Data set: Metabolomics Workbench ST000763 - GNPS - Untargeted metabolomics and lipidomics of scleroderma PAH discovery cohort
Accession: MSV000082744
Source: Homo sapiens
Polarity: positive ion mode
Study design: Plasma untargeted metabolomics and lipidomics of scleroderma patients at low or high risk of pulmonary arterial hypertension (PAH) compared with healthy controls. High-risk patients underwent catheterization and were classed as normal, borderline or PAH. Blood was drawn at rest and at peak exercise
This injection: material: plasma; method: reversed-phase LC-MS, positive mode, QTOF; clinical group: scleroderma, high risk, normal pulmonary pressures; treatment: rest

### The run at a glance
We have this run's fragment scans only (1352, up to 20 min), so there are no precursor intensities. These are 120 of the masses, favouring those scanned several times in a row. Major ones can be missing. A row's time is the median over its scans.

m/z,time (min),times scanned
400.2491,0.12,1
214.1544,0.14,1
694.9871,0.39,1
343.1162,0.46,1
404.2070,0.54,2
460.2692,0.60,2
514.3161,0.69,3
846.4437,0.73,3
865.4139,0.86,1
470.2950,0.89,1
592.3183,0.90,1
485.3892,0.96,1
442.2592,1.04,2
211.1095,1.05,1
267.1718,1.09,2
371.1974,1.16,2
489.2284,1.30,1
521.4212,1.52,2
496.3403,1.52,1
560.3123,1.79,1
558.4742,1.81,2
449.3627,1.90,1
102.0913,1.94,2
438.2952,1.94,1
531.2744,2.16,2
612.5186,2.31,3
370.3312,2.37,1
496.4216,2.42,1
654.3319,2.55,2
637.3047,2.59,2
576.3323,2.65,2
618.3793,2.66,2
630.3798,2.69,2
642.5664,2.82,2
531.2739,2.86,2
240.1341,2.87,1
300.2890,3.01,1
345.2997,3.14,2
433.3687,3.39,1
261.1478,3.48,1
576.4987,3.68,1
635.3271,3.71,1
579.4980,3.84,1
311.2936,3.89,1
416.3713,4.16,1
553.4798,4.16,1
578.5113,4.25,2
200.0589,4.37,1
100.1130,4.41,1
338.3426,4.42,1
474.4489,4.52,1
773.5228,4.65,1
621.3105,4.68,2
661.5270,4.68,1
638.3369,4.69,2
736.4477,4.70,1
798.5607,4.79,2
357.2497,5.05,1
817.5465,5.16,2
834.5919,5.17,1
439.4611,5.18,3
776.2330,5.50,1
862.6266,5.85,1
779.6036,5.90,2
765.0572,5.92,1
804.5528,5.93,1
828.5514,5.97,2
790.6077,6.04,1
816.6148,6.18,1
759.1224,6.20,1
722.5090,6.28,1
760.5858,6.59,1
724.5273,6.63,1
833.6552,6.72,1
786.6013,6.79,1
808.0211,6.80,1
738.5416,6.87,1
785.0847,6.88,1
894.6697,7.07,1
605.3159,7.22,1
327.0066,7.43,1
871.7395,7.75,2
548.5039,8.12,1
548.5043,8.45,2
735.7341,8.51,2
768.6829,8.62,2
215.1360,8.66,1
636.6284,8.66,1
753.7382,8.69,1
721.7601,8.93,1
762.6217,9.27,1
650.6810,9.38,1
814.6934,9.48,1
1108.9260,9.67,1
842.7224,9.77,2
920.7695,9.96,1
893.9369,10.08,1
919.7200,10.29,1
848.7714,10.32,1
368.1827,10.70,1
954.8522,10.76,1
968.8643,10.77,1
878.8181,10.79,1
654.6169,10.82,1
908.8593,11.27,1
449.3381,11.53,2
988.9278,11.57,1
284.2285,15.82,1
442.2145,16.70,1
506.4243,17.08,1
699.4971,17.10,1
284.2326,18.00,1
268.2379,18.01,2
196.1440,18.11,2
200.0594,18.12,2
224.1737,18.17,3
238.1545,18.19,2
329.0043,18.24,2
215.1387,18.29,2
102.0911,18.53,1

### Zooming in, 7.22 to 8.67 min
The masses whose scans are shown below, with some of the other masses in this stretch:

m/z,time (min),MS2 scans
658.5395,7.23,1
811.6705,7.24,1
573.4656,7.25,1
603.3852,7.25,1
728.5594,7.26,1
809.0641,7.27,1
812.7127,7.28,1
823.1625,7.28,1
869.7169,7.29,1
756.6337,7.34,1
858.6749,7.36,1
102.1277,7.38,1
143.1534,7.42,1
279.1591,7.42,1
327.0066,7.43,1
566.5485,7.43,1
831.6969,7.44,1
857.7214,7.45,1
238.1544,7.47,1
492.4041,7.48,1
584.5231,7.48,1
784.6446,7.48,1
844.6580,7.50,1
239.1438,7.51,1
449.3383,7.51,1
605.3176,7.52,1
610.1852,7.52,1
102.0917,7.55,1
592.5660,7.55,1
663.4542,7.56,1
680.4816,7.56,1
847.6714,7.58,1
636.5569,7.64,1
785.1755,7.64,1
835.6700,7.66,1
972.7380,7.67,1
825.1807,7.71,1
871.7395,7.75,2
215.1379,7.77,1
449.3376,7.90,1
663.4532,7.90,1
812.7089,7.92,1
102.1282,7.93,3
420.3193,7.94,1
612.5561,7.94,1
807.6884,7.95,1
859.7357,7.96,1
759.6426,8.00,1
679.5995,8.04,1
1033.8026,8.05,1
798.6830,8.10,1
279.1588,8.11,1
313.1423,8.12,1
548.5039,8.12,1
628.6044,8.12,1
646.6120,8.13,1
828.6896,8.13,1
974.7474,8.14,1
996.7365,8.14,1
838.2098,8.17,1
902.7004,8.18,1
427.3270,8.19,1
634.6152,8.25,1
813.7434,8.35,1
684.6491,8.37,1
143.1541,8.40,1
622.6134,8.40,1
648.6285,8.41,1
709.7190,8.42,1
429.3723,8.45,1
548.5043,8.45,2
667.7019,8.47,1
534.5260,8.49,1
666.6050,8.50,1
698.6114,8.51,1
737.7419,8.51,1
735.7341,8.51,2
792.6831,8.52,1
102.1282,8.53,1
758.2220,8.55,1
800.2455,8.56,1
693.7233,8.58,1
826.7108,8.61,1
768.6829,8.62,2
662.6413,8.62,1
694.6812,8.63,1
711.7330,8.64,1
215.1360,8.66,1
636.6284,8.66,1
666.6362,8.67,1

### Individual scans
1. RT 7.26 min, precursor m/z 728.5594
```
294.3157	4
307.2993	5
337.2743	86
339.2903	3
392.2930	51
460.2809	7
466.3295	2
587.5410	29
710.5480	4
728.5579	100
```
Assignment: Tentatively the lipid PE O-36:3 (C41H78NO7P, [M+H]+). (p = 0.52).
Annotated peaks:
294.3157 C20H40N+
307.2993 C21H39O+
337.2743 C21H37O3+
460.2809 C23H43NO6P+
587.5410 C39H71O3+ (loss of C2H8NO4P)
710.5480 C41H77NO6P+ (loss of H2O)
728.5579 precursor

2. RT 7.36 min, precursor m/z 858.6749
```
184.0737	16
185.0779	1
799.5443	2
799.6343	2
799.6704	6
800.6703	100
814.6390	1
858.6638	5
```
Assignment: Tentatively the lipid PC O-44:6 (C52H94NO7P, [M+H-H2O]+). (p = 0.53).
Annotated peaks:
184.0737 C5H15NO4P+
800.6703 C50H91NO4P+ (loss of C2H2O2)

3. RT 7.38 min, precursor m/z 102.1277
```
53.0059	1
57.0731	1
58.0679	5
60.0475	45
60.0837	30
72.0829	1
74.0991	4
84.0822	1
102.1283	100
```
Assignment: Ion formula probably C6H16N+.

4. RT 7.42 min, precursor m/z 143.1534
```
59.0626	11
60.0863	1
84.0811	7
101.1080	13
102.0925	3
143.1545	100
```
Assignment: C8H19N2+; most likely C8H18N2 as [M+H]+. No structure assigned. (p = 0.87). Likely class: Organonitrogen compounds.
Ranked candidates for C8H18N2 [M+H]+:
0.06 N,N'-di(propan-2-yl)ethene-1,2-diamine, CC(C)NC=CNC(C)C
0.06 N,N'-di(propan-2-yl)ethanimidamide, CC(=NC(C)C)NC(C)C
0.88 none of these
Annotated peaks:
84.0811 C5H10N+ (loss of C3H9N)
101.1080 C5H13N2+ (loss of C3H6)
143.1545 precursor

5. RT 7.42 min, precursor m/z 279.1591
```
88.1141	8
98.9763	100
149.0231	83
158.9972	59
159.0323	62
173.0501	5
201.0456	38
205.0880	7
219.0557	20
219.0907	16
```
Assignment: Ion formula probably C16H23O4+. Possibly formed in the source. Some main peaks are unassigned, so the spectrum may be mixed.

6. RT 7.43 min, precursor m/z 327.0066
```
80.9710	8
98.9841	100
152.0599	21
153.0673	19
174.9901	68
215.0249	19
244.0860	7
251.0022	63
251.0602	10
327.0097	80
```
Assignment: C9H19Cl3O4P+; most likely C9H18Cl3O4P as [M+H]+. No structure assigned.

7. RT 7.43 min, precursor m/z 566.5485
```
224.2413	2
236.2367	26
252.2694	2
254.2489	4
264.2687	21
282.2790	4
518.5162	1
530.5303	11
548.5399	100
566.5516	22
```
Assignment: Tentatively the lipid Cer 36:1;O2 (C36H71NO3, [M+H]+). (p = 0.65).
Annotated peaks:
236.2367 C16H30N+
264.2687 C18H34N+
282.2790 C18H36NO+
530.5303 C36H68NO+ (loss of 2 H2O)
548.5399 C36H70NO2+ (loss of H2O)
566.5516 precursor

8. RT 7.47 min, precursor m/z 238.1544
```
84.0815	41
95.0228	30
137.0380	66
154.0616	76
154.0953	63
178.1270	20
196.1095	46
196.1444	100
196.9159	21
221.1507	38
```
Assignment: Losses from the precursor: C2H2O to 196.1444. Small ions: 84.0815 C5H10N+.

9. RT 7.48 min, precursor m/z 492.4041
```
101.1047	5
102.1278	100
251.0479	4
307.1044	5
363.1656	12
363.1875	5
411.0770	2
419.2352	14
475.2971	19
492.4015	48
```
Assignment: Small ions: 102.1278 C6H16N+. Tentative formulas, best first: C30H54NO4+ 0.30.

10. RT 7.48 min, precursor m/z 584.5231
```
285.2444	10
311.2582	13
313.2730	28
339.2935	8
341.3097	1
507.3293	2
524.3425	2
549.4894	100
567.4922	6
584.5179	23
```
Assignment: diacylglycerol; DG 32:1; C35H66O5; [M+NH4]+.
Annotated peaks:
285.2444 C17H33O3+
311.2582 C19H35O3+
313.2730 C19H37O3+
549.4894 C35H65O4+ (loss of H2O + NH3)

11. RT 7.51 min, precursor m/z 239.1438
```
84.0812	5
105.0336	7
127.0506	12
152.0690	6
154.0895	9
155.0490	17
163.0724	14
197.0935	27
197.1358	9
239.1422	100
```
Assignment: Not annotated.

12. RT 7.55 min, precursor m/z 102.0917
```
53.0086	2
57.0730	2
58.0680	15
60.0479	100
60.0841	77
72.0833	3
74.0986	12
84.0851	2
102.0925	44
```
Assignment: Ion formula probably C5H12NO+.

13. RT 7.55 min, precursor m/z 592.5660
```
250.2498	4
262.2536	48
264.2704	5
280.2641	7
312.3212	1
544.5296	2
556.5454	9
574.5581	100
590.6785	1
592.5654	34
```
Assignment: Tentatively the lipid Cer 38:2;O2 (C38H73NO3, [M+H]+). (p = 0.59).
Annotated peaks:
262.2536 C18H32N+
264.2704 C18H34N+
280.2641 C18H34NO+
556.5454 C38H70NO+ (loss of 2 H2O)
574.5581 C38H72NO2+ (loss of H2O)
592.5654 precursor

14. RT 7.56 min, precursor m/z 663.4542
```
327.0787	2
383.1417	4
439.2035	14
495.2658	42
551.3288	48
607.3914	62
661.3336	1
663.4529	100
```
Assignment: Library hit: Tris(2,4-di-tert-butylphenyl)phosphate; C42H63O4P; [M+H]+; CC(C)(C)c1ccc(OP(=O)(Oc2ccc(C(C)(C)C)cc2C(C)(C)C)Oc2ccc(C(C)(C)C)cc2C(C)(C)C)c(C(C)(C)C)c1.
Annotated peaks:
383.1417 C22H24O4P+
439.2035 C26H32O4P+
495.2658 C30H40O4P+ (loss of C12H24)
551.3288 C34H48O4P+ (loss of C8H16)
607.3914 C38H56O4P+ (loss of C4H8)
663.4529 precursor

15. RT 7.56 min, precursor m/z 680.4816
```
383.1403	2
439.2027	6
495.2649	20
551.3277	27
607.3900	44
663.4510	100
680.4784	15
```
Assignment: Appears at about the same time as scan 14, and together they fit one molecule, C42H63O4P, as [M+H]+ there and [M+NH4]+ here. [M+NH4]+ of C42H63O4P, probably Tris(2,4-di-tert-butylphenyl)phosphate, CC(C)(C)c1ccc(OP(=O)(Oc2ccc(C(C)(C)C)cc2C(C)(C)C)Oc2ccc(C(C)(C)C)cc2C(C)(C)C)c(C(C)(C)C)c1. (p = 0.73).
Ranked candidates for C42H63O4P [M+NH4]+:
0.73 Tris(2,4-di-tert-butylphenyl)phosphate, CC(C)(C)c1ccc(OP(=O)(Oc2ccc(C(C)(C)C)cc2C(C)(C)C)Oc2ccc(C(C)(C)C)cc2C(C)(C)C)c(C(C)(C)C)c1
0.04 tris(3,5-ditert-butylphenyl) phosphate, CC(C)(C)c1cc(OP(=O)(Oc2cc(C(C)(C)C)cc(C(C)(C)C)c2)Oc2cc(C(C)(C)C)cc(C(C)(C)C)c2)cc(C(C)(C)C)c1
0.23 none of these
Annotated peaks:
439.2027 C26H32O4P+
495.2649 C30H40O4P+ (loss of C12H27N)
551.3277 C34H48O4P+ (loss of C8H19N)
607.3900 C38H56O4P+ (loss of C4H11N)
663.4510 C42H64O4P+ (loss of NH3)
680.4784 precursor

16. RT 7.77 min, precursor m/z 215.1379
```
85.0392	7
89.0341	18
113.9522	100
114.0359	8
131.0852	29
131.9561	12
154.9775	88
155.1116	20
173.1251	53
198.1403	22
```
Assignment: Small ions: 85.0392 C3H5N2O+.

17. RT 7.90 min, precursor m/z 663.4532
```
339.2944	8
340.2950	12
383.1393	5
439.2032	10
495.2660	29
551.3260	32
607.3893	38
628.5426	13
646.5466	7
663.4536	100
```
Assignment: [M+H]+ of C42H63O4P, probably Tris(2,4-di-tert-butylphenyl)phosphate, CC(C)(C)c1ccc(OP(=O)(Oc2ccc(C(C)(C)C)cc2C(C)(C)C)Oc2ccc(C(C)(C)C)cc2C(C)(C)C)c(C(C)(C)C)c1. (p = 0.90). Likely class: Organic phosphoric acids and derivatives.
Ranked candidates for C42H63O4P [M+H]+:
0.90 Tris(2,4-di-tert-butylphenyl)phosphate, CC(C)(C)c1ccc(OP(=O)(Oc2ccc(C(C)(C)C)cc2C(C)(C)C)Oc2ccc(C(C)(C)C)cc2C(C)(C)C)c(C(C)(C)C)c1
0.10 none of these
Annotated peaks:
383.1393 C22H24O4P+
439.2032 C26H32O4P+
495.2660 C30H40O4P+ (loss of C12H24)
551.3260 C34H48O4P+ (loss of C8H16)
607.3893 C38H56O4P+ (loss of C4H8)
663.4536 precursor

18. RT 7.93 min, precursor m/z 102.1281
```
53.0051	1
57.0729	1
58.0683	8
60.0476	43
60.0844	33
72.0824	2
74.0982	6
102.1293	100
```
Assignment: Ion formula probably C6H16N+.

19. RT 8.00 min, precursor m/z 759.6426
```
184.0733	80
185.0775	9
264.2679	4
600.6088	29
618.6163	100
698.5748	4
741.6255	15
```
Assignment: Ion formula probably C43H88N2O6P+. (p = 0.86).
Annotated peaks:
184.0733 C5H15NO4P+
264.2679 C18H34N+
600.6088 C41H78NO+
618.6163 C41H80NO2+ (loss of C2H8NO4P)
741.6255 C43H86N2O5P+ (loss of H2O)

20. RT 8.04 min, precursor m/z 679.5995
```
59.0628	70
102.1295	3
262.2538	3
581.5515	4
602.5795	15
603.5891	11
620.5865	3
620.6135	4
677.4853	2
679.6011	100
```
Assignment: Composition C41H79N2O5+; not identified further. This ion alone may not settle the call.

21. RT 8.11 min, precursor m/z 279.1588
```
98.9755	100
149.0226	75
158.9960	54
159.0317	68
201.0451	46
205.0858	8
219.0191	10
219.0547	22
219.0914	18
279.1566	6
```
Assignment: Ion formula probably C16H23O4+. Possibly formed in the source. Some main peaks are unassigned, so the spectrum may be mixed.

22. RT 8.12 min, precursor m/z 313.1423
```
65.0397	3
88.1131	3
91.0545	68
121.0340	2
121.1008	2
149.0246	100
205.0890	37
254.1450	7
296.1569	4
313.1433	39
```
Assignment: Composition C19H21O4+; not identified further. A better scan would help confirm this.

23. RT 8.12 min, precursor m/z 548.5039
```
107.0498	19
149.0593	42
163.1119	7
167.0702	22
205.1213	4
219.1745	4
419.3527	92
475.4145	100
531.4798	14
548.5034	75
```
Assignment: Likely Irganox 1076, CCCCCCCCCCCCCCCCCCOC(=O)CCc1cc(C(C)(C)C)c(O)c(C(C)(C)C)c1 or a close isomer (C35H62O3, [M+NH4]+). (p = 0.87). Likely class: Fatty Acyls.
Ranked candidates for C35H62O3 [M+NH4]+:
0.39 Irganox 1076, CCCCCCCCCCCCCCCCCCOC(=O)CCc1cc(C(C)(C)C)c(O)c(C(C)(C)C)c1
0.03 octadecyl 3-(2,3-ditert-butyl-4-hydroxyphenyl)propanoate, CCCCCCCCCCCCCCCCCCOC(=O)CCc1ccc(O)c(C(C)(C)C)c1C(C)(C)C
0.58 none of these
Annotated peaks:
107.0498 C7H7O+
149.0593 C9H9O2+
163.1119 C11H15O+
167.0702 C9H11O3+
419.3527 C27H47O3+ (loss of C8H19N)
475.4145 C31H55O3+ (loss of C4H11N)
531.4798 C35H63O3+ (loss of NH3)
548.5034 precursor

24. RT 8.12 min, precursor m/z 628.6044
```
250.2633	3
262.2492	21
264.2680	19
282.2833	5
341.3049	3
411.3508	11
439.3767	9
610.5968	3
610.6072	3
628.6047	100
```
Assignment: Composition C42H78NO2+; not identified further. A better scan would help confirm this.

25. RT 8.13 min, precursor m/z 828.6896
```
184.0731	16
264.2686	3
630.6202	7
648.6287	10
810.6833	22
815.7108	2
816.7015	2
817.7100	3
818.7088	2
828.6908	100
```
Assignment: Losses from the precursor: H2O to 810.6833, C6H12O6 to 648.6287.

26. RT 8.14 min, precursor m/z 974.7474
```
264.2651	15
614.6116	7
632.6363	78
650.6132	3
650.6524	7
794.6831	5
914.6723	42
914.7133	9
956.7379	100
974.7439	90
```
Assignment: Best formula C54H103NO13 as [M+H]+; not identified further.
Annotated peaks:
614.6116 C38H80NO4+
632.6363 C42H82NO2+
794.6831 C48H92NO7+ (loss of C6H12O6)
914.6723 C51H94O13+•
956.7379 C54H102NO12+ (loss of H2O)
974.7439 precursor

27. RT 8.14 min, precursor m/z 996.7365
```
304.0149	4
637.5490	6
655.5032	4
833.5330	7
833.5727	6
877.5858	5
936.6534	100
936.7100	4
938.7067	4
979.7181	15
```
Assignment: Elutes with scan 26, and together they fit one molecule, C54H103NO13, as [M+H]+ there and [M+Na]+ here. [M+Na]+ of Hex2Cer 42:1;O2, C54H103NO13. This ion alone may not settle the call. (p = 0.92)

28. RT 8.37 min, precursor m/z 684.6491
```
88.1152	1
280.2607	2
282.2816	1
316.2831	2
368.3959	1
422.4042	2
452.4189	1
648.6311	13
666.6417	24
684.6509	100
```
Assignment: Tentatively the lipid Cer 42:0;O4 (C42H85NO5, [M+H]+). (p = 0.56).
Annotated peaks:
316.2831 C18H38NO3+
648.6311 C42H82NO3+ (loss of 2 H2O)
666.6417 C42H84NO4+ (loss of H2O)
684.6509 precursor

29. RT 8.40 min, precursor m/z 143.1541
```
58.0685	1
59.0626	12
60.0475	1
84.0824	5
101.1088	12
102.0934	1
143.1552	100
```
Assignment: Ion formula probably C8H19N2+. The call may need more than this one scan.

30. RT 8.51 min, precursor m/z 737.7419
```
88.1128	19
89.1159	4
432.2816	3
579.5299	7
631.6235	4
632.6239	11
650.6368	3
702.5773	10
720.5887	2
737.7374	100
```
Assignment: Small ions: 88.1128 C5H14N+.

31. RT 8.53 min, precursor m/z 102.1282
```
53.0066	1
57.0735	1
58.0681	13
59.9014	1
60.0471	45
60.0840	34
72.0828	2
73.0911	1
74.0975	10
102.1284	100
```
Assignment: Ion formula probably C6H16N+.

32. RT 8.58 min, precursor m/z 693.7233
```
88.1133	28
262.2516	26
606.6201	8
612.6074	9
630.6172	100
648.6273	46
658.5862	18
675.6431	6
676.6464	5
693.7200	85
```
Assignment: Reads as inorganic or metal-containing ion. A better scan would help confirm this. (p = 0.78)

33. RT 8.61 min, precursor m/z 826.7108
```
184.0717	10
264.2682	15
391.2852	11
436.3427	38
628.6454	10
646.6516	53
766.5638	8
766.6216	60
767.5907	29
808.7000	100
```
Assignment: [M+H]+ of HexCer 43:1;O2, C49H95NO8. (p = 0.96).
Annotated peaks:
264.2682 C18H34N+
391.2852 C24H39O4+
436.3427 C26H46NO4+
646.6516 C43H84NO2+ (loss of C6H12O6)
808.7000 C49H94NO7+ (loss of H2O)

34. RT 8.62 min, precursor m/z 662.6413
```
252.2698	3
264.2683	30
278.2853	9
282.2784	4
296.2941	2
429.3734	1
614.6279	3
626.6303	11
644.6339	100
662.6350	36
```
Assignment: Tentatively the lipid Cer 43:2;O2 (C43H83NO3, [M+H]+). (p = 0.58).
Annotated peaks:
264.2683 C18H34N+
278.2853 C19H36N+
282.2784 C18H36NO+
644.6339 C43H82NO2+ (loss of H2O)

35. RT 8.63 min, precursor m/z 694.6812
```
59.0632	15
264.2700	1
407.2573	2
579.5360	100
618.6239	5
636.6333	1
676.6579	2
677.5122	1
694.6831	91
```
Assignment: Reads as inorganic or metal-containing ion. (p = 0.80)

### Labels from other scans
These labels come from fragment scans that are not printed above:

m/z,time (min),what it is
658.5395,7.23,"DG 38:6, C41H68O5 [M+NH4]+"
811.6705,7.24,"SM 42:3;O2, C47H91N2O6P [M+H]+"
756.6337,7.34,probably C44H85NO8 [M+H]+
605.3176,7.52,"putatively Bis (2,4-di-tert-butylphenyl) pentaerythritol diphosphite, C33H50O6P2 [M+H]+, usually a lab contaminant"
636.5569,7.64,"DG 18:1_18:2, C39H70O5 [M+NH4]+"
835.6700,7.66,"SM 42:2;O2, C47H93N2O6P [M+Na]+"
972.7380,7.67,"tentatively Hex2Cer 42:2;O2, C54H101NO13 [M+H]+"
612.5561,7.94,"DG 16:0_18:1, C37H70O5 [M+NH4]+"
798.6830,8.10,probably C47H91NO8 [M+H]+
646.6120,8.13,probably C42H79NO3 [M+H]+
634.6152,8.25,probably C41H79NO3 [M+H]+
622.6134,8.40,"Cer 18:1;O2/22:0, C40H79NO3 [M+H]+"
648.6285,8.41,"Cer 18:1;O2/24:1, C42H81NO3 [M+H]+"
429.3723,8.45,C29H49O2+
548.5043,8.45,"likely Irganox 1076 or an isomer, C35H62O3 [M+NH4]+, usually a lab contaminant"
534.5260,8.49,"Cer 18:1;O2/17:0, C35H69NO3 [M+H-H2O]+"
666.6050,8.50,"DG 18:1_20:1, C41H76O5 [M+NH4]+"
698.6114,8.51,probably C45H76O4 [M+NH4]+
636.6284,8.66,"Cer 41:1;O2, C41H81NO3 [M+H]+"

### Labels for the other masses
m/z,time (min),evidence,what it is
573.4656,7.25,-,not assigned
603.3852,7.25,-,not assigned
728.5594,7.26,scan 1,"tentatively PE O-36:3, C41H78NO7P [M+H]+"
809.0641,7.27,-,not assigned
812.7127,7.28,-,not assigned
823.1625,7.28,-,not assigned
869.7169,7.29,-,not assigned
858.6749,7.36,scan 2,"tentatively PC O-44:6, C52H94NO7P [M+H-H2O]+"
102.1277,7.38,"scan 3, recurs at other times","tentatively C6H16N+ (perhaps background, or a peak's tail)"
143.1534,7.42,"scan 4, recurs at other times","probably C8H18N2 [M+H]+ (perhaps background, or a peak's tail)"
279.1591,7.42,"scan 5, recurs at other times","tentatively C16H23O4+ (the spectrum may be mixed) (perhaps background, or a peak's tail)"
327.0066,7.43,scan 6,probably C9H18Cl3O4P [M+H]+
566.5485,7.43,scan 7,"tentatively Cer 36:1;O2, C36H71NO3 [M+H]+"
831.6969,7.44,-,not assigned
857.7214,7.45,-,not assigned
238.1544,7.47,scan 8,not assigned
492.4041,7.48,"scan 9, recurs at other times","not assigned (perhaps background, or a peak's tail)"
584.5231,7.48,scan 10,"DG 32:1, C35H66O5 [M+NH4]+"
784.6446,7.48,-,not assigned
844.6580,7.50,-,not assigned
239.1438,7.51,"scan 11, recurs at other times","not assigned (perhaps background, or a peak's tail)"
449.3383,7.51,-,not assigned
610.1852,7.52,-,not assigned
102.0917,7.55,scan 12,tentatively C5H12NO+
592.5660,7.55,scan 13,"tentatively Cer 38:2;O2, C38H73NO3 [M+H]+"
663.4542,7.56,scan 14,"putatively Tris(2,4-di-tert-butylphenyl)phosphate, C42H63O4P [M+H]+, usually a lab contaminant"
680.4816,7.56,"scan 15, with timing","probably [M+NH4]+ of the molecule that gives 663.4542 (putatively Tris(2,4-di-tert-butylphenyl)phosphate), usually a lab contaminant"
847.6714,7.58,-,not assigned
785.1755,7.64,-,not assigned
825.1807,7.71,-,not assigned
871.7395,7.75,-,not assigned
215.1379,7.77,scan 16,not assigned
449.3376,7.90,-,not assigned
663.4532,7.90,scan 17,"likely Tris(2,4-di-tert-butylphenyl)phosphate, C42H63O4P [M+H]+, usually a lab contaminant"
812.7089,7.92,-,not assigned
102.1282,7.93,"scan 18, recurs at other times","tentatively C6H16N+ (perhaps background, or a peak's tail)"
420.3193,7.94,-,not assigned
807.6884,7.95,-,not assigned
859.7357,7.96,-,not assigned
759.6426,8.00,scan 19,tentatively C43H88N2O6P+
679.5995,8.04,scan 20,probably C41H79N2O5+
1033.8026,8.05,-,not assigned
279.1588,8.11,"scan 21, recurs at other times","tentatively C16H23O4+ (the spectrum may be mixed) (perhaps background, or a peak's tail)"
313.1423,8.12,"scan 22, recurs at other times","probably C19H21O4+ (perhaps background, or a peak's tail)"
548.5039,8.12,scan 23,"likely Irganox 1076 or an isomer, C35H62O3 [M+NH4]+, usually a lab contaminant"
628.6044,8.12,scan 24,probably C42H78NO2+
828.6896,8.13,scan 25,not assigned
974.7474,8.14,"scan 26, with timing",probably [M+H]+ of the molecule that gives 996.7365 (likely Hex2Cer 42:1;O2)
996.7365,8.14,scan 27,"likely Hex2Cer 42:1;O2, C54H103NO13 [M+Na]+"
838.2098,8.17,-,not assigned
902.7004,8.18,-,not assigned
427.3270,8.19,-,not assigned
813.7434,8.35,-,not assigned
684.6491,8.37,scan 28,"tentatively Cer 42:0;O4, C42H85NO5 [M+H]+"
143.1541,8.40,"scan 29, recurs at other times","tentatively C8H19N2+ (perhaps background, or a peak's tail)"
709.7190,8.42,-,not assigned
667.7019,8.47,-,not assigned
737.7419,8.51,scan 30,not assigned
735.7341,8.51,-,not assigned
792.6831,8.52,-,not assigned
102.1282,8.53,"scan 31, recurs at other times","tentatively C6H16N+ (perhaps background, or a peak's tail)"
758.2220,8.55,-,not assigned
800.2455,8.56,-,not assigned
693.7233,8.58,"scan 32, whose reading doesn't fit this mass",not assigned
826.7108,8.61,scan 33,"HexCer 43:1;O2, C49H95NO8 [M+H]+"
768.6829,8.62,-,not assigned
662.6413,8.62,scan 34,"tentatively Cer 43:2;O2, C43H83NO3 [M+H]+"
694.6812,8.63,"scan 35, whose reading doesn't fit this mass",not assigned
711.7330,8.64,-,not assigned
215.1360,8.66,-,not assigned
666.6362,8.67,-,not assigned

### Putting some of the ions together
- At 7.56 min, 2 masses probably come from one molecule, putatively Tris(2,4-di-tert-butylphenyl)phosphate (C42H63O4P), usually a lab contaminant: 663.4542 [M+H]+ and 680.4816 [M+NH4]+.
- At 8.14 min, 2 masses probably come from one molecule, likely Hex2Cer 42:1;O2 (C54H103NO13): 996.7365 [M+Na]+ and 974.7474 [M+H]+.